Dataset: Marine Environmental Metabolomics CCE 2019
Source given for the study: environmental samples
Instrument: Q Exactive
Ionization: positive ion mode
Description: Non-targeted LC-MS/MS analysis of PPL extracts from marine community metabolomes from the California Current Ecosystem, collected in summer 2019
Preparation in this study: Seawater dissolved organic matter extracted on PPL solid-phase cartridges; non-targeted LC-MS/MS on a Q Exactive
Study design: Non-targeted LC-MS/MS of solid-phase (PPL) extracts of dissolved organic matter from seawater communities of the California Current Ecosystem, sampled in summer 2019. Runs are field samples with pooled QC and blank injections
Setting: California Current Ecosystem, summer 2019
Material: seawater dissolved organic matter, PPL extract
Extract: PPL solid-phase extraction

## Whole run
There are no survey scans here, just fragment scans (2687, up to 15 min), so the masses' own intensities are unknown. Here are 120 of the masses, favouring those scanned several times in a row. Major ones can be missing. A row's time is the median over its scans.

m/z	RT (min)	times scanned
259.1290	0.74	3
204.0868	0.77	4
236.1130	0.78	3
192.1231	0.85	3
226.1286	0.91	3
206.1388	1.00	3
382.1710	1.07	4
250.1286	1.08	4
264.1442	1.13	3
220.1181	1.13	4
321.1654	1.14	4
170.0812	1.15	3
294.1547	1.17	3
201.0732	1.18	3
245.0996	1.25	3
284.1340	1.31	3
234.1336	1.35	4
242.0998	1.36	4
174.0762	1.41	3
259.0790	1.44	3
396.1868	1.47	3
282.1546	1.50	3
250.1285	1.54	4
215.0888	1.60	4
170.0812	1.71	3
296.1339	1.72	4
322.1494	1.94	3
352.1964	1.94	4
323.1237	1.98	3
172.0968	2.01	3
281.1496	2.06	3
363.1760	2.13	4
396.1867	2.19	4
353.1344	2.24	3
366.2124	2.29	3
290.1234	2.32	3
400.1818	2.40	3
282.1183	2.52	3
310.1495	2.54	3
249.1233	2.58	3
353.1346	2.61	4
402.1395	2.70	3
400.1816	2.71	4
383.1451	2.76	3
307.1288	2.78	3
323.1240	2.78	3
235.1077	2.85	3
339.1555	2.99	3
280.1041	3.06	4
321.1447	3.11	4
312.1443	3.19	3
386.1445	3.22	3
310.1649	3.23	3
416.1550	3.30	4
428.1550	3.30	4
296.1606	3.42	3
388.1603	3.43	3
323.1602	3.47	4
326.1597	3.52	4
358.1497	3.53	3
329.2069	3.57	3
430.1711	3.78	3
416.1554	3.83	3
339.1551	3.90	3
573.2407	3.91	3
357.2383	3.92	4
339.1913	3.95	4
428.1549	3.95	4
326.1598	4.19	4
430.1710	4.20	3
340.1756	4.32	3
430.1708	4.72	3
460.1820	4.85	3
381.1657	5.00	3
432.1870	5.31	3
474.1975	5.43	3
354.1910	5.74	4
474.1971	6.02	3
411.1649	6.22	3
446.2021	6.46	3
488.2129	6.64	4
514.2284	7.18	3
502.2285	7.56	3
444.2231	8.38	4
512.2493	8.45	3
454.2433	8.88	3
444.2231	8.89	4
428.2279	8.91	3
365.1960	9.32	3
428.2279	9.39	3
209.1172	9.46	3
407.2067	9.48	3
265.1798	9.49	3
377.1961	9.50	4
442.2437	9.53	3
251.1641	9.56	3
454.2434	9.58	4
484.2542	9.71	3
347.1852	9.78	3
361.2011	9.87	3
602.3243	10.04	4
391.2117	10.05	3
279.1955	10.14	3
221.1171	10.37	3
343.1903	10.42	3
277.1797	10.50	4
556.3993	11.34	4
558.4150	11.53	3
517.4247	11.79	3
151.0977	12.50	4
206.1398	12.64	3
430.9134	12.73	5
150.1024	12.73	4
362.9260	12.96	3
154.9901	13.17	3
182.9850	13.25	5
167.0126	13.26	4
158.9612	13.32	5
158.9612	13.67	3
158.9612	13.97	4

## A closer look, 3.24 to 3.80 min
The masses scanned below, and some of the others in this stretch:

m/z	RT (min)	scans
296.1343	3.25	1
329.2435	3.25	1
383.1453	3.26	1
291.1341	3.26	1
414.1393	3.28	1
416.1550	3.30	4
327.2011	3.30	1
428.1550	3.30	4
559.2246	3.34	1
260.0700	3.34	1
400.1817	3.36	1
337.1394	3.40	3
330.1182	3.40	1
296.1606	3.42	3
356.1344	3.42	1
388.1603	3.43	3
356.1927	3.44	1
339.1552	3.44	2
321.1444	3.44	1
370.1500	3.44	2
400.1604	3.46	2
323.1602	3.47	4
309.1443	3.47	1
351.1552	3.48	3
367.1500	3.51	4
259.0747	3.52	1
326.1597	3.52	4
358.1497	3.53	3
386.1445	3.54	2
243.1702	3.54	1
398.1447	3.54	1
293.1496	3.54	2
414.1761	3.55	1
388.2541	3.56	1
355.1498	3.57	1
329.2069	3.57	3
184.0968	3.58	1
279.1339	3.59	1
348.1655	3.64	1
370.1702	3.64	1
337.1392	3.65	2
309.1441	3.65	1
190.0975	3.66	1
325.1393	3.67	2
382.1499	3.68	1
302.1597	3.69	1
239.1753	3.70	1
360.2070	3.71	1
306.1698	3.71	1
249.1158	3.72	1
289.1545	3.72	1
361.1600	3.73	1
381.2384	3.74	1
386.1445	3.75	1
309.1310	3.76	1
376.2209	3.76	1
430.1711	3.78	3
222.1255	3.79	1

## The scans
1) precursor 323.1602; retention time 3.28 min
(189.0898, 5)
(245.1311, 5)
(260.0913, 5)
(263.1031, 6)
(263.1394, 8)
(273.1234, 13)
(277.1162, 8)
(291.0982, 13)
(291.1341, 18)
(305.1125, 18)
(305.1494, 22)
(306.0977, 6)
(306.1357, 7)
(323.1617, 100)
Mass differences fit NH3 to 306.1357, CH4O to 291.1341, C2H4O2 to 263.1394. Ion formula probably C16H23N2O5+. (p = 0.81)

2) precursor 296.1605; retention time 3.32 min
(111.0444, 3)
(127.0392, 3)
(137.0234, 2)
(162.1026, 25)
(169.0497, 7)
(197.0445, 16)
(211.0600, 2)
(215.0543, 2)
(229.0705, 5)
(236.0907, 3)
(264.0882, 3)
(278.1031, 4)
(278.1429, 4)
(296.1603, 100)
Ion formula probably C14H22N3O4+. Another ion of the same compound would help confirm this. (p = 0.87)

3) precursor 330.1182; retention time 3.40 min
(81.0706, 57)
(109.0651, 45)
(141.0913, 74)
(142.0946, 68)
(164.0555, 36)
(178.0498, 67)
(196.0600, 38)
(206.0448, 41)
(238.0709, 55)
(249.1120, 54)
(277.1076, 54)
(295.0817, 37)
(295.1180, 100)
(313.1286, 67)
Mass differences fit H2O + NH3 to 295.0817. Ion formula probably C14H20NO8+. (p = 0.75)

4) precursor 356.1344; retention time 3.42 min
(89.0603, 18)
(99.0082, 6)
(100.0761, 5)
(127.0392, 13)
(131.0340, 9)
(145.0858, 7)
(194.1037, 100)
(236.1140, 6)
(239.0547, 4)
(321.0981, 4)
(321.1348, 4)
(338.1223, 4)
Ion formula probably C16H22NO8+. (p = 0.89)

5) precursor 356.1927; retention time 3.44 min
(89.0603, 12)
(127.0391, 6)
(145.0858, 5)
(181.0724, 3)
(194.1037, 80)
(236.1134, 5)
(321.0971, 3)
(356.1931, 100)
By mass alone: 89.0603 C4H9O2+. Often a marker: 89.0603 (polyethylene glycol unit); isomers are possible. No formula scored well. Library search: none.

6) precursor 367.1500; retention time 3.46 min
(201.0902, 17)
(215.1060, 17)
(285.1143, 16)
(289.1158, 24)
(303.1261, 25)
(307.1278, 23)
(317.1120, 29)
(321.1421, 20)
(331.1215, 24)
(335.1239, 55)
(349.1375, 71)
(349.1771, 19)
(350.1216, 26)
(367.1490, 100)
Mass differences fit CH4O to 335.1239. The ion is C17H23N2O7+. This scan alone may not settle the call.

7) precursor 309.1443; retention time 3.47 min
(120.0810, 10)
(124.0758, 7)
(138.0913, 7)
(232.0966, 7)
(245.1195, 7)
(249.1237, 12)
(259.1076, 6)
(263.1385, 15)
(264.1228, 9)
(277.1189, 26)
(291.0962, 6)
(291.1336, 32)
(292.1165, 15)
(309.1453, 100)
The ion is C15H21N2O5+. (p = 0.99)

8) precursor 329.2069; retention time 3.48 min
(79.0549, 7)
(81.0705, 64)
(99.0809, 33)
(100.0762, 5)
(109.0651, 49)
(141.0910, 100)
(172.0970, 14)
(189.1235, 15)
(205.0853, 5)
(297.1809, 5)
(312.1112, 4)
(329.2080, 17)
By mass alone: 109.0651 C7H9O+, 100.0762 C5H10NO+, 99.0809 C6H11O+, 81.0705 C6H9+, 79.0549 C6H7+. Ranked ion formulas (unconfirmed): C16H29N2O5+, score 0.54. Top candidate: [M+H]+ of C16H28N2O5. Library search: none.

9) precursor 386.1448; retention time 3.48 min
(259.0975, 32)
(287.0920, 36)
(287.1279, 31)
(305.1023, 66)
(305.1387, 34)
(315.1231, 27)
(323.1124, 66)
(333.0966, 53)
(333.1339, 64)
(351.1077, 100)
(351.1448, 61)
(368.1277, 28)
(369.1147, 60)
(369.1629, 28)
C17H24NO9+; most likely C17H20O9 as [M+NH4]+. No structure assigned. (p = 0.93)

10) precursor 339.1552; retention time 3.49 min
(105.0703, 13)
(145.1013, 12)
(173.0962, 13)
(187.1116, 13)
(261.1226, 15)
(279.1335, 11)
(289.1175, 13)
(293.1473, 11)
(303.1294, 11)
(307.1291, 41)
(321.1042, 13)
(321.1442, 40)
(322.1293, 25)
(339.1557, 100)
The ion is C16H23N2O6+. (p = 0.98)

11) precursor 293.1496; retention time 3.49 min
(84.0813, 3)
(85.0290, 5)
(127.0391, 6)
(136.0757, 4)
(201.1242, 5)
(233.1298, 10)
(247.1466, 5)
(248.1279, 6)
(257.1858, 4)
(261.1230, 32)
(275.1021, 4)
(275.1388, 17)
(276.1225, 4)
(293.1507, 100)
The ion is C15H21N2O4+. (p = 0.93)

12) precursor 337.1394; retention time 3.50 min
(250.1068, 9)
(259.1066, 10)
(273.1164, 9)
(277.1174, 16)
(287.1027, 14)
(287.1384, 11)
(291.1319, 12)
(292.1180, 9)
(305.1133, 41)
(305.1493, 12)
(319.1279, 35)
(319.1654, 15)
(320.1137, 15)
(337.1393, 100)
The ion is C16H21N2O6+. (p = 0.95)

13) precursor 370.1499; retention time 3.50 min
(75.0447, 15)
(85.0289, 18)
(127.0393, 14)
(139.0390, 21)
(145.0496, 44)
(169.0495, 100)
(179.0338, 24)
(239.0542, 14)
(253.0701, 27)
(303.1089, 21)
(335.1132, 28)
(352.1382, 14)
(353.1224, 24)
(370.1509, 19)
The ion is C17H24NO8+. (p = 1.00)

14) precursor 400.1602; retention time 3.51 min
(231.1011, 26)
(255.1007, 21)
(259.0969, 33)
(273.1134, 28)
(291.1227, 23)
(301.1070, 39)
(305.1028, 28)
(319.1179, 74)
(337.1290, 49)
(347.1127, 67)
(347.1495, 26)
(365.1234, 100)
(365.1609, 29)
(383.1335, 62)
The ion is C18H26NO9+. (p = 1.00)

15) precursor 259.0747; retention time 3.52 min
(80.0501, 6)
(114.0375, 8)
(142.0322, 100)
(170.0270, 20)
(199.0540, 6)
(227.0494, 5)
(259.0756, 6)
C10H15N2O4S+; most likely C10H14N2O4S as [M+H]+. No structure assigned. (p = 0.97)

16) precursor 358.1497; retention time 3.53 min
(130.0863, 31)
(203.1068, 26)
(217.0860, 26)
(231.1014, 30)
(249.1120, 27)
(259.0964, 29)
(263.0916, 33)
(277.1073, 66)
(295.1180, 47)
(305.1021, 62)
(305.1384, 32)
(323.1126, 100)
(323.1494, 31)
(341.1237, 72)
The ion is C16H24NO8+. (p = 1.00)

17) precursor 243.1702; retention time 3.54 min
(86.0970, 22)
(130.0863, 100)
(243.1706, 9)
C12H23N2O3+; most likely C12H22N2O3 as [M+H]+. No structure assigned. (p = 0.92) Class: Carboxylic acids and derivatives.

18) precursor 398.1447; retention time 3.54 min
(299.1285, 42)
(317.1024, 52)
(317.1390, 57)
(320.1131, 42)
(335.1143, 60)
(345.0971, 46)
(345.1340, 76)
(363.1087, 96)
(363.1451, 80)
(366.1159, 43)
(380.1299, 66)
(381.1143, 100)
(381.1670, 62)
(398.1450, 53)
Mass differences fit H2O + NH3 to 363.1087. The ion is C18H24NO9+. (p = 0.99)

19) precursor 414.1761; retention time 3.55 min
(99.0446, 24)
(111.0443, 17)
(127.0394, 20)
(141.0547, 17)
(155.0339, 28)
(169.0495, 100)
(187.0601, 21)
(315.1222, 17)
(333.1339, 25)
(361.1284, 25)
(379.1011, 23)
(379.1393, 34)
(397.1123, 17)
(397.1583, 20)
C19H28NO9+; most likely C19H24O9 as [M+NH4]+. No structure assigned. (p = 0.99)

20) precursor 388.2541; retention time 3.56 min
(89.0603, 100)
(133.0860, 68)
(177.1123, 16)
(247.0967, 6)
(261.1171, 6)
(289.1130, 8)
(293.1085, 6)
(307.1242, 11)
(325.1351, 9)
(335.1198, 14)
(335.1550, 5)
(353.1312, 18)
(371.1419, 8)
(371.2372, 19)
[M+NH4]+ of C16H34O9; best candidate, uncertain: Octaethylene glycol, OCCOCCOCCOCCOCCOCCOCCOCCO. (p = 0.59).
Chance of each structure for C16H34O9 [M+NH4]+: Octaethylene glycol, OCCOCCOCCOCCOCCOCCOCCOCCO: 59% | not listed: 41%

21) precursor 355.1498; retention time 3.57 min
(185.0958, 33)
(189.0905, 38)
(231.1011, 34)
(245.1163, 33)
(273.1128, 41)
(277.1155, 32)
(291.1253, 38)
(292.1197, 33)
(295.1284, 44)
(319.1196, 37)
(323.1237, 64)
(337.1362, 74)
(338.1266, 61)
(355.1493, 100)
Mass differences fit CH4O to 323.1237. The ion is C16H23N2O7+. Another ion of the same compound would help confirm this. (p = 0.97)

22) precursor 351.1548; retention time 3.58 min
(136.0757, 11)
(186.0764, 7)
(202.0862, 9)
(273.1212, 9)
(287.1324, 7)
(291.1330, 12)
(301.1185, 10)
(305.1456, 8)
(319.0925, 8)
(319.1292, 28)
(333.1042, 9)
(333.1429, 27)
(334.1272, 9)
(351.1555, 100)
Mass differences fit CH4O to 319.1292. Ion formula probably C17H23N2O6+. (p = 0.90)

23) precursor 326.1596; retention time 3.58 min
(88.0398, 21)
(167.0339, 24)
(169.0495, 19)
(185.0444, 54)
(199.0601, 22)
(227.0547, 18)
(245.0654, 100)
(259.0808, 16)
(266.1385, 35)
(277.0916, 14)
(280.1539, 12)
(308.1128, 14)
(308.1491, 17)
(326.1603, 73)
Mass differences fit H2O to 308.1491, C2H4O2 to 266.1385. C16H24NO6+; most likely C16H23NO6 as [M+H]+. No structure assigned. (p = 0.83)

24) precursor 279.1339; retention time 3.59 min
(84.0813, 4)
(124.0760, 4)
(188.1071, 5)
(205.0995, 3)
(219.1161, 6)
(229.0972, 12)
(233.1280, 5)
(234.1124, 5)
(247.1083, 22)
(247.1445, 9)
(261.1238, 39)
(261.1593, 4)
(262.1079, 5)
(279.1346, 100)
The ion is C14H19N2O4+. (p = 0.91)

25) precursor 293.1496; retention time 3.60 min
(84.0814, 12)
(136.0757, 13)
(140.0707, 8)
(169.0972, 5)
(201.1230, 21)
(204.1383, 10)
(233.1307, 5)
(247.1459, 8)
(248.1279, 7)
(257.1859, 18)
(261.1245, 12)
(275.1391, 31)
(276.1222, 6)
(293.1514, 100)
The ion is C15H21N2O4+. (p = 0.98)

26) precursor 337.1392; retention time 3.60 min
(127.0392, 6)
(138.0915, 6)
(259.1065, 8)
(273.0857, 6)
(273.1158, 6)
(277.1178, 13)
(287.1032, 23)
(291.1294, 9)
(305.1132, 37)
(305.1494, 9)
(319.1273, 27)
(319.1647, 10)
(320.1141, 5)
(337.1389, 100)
The ion is C16H21N2O6+. (p = 0.95)

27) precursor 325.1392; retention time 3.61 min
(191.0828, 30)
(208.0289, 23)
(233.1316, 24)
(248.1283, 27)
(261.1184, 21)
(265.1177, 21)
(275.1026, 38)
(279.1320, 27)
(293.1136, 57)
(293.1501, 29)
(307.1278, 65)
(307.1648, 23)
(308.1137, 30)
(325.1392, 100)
Mass differences fit NH3 to 308.1137, CH4O to 293.1136. The ion is C15H21N2O6+. (p = 1.00)

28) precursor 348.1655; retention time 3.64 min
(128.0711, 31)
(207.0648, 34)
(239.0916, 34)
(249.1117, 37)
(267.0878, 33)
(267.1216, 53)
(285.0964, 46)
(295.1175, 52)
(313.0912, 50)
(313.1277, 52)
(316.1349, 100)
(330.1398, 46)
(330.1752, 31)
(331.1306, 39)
The ion is C15H26NO8+. (p = 0.93)

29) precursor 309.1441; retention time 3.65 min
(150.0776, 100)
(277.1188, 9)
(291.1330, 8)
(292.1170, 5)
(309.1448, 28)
The ion is C15H21N2O5+. This scan alone may not settle the call.

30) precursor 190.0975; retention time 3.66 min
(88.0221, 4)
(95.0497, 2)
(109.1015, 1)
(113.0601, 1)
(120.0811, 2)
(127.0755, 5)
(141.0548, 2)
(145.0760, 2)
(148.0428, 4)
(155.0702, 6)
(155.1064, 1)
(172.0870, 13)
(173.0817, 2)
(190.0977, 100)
Mass differences fit H2O to 172.0870, CH3NO to 145.0760. The ion is C10H12N3O+.

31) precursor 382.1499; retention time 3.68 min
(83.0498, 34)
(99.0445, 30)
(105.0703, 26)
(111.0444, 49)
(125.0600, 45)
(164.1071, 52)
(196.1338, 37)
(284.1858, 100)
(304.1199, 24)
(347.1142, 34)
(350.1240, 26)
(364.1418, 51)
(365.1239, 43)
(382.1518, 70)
Mass differences fit NH3 to 365.1239, H2O to 364.1418, CH4O to 350.1240, H2O + NH3 to 347.1142. Ion formula probably C18H24NO8+. (p = 0.65)

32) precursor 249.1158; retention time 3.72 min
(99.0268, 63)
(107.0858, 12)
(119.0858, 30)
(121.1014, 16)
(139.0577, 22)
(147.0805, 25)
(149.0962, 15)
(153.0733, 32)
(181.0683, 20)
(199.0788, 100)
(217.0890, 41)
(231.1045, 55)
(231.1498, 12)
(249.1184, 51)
By mass alone: 121.1014 C9H13+, 119.0858 C9H11+, 107.0858 C8H11+. No formula scored well. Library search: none.

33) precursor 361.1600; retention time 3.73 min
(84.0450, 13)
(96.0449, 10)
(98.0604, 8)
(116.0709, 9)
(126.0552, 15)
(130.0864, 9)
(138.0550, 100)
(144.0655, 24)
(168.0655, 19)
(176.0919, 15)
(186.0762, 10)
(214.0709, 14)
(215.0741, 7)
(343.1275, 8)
Ion formula probably C15H25N2O8+. (p = 0.62).
Chance of each structure: COC(=O)C(C)NC(=O)C(C)OC1C(O)C2COC(O2)C1NC(C)=O as [M+H]+ (in silico): 9% | COC(=O)C(C)NC(=O)C(C)OC1C(O)C(CO)OC(O)C1NC(C)=O as [M+H-H2O]+ (in silico): 4% | not listed: 87%

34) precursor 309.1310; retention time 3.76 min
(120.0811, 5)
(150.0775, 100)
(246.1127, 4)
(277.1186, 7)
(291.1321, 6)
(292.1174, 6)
C12H17N6O4+; most likely C12H16N6O4 as [M+H]+. No structure assigned. (p = 0.94). Class: Purine nucleosides.
Chance of each structure for C12H16N6O4 [M+H]+: CNC(=O)C1OC(n2cnc3c(NC)ncnc32)C(O)C1O: 27% | not listed: 73%

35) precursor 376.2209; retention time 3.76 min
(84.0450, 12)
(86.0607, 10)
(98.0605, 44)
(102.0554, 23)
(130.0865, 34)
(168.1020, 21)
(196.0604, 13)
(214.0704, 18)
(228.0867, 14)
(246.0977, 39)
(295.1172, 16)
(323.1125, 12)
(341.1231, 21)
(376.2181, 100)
By mass alone: 130.0865 C6H12NO2+, 102.0554 C4H8NO2+, 98.0605 C5H8NO+, 86.0607 C4H8NO+, 84.0450 C4H6NO+. Often a marker: 84.0450 (glutamate or glutamine fragment); isomers are possible. No formula scored well. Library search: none.

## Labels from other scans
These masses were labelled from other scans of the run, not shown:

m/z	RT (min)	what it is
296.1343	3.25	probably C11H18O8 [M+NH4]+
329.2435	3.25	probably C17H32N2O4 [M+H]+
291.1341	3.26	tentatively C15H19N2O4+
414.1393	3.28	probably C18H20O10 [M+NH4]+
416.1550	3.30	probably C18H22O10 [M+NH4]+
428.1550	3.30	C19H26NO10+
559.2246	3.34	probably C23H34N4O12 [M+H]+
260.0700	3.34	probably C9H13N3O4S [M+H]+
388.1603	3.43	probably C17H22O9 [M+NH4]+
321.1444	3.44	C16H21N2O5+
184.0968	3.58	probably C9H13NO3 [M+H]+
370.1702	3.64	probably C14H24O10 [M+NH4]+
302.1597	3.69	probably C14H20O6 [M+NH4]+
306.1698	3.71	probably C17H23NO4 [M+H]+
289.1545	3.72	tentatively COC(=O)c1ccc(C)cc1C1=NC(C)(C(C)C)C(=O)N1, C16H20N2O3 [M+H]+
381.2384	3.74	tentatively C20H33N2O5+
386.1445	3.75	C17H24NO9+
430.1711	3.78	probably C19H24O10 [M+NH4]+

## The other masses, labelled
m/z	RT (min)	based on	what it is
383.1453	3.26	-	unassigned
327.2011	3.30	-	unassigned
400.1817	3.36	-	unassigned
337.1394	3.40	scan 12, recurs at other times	C16H21N2O6+ (perhaps background, or a peak's tail)
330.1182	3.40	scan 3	tentatively C14H20NO8+
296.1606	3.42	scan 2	tentatively C14H22N3O4+
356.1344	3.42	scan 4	tentatively C16H22NO8+
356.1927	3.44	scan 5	unassigned
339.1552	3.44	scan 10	C16H23N2O6+
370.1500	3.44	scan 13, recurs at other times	C17H24NO8+ (perhaps background, or a peak's tail)
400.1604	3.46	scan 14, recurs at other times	C18H26NO9+ (perhaps background, or a peak's tail)
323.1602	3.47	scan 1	tentatively C16H23N2O5+
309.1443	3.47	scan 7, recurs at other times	C15H21N2O5+ (perhaps background, or a peak's tail)
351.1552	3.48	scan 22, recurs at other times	tentatively C17H23N2O6+ (perhaps background, or a peak's tail)
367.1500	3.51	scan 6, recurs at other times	probably C17H23N2O7+ (perhaps background, or a peak's tail)
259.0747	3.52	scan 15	probably C10H14N2O4S [M+H]+
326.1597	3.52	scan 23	probably C16H23NO6 [M+H]+
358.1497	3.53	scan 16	C16H24NO8+
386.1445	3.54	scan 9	probably C17H20O9 [M+NH4]+
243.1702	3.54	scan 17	probably C12H22N2O3 [M+H]+
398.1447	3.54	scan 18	C18H24NO9+
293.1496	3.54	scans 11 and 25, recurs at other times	C15H21N2O4+ (perhaps background, or a peak's tail)
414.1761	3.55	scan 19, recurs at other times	probably C19H24O9 [M+NH4]+ (perhaps background, or a peak's tail)
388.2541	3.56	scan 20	tentatively Octaethylene glycol, C16H34O9 [M+NH4]+, usually a lab contaminant
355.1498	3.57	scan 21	probably C16H23N2O7+
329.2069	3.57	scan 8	unassigned
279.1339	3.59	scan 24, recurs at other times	C14H19N2O4+ (perhaps background, or a peak's tail)
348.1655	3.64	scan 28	C15H26NO8+
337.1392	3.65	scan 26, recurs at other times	C16H21N2O6+ (perhaps background, or a peak's tail)
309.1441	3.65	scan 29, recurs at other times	probably C15H21N2O5+ (perhaps background, or a peak's tail)
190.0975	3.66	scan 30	probably C10H12N3O+
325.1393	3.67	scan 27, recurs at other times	C15H21N2O6+ (perhaps background, or a peak's tail)
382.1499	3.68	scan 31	tentatively C18H24NO8+
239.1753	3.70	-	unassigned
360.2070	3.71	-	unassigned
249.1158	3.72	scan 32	unassigned
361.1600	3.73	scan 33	tentatively C15H25N2O8+
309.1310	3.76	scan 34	probably C12H16N6O4 [M+H]+
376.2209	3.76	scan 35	unassigned
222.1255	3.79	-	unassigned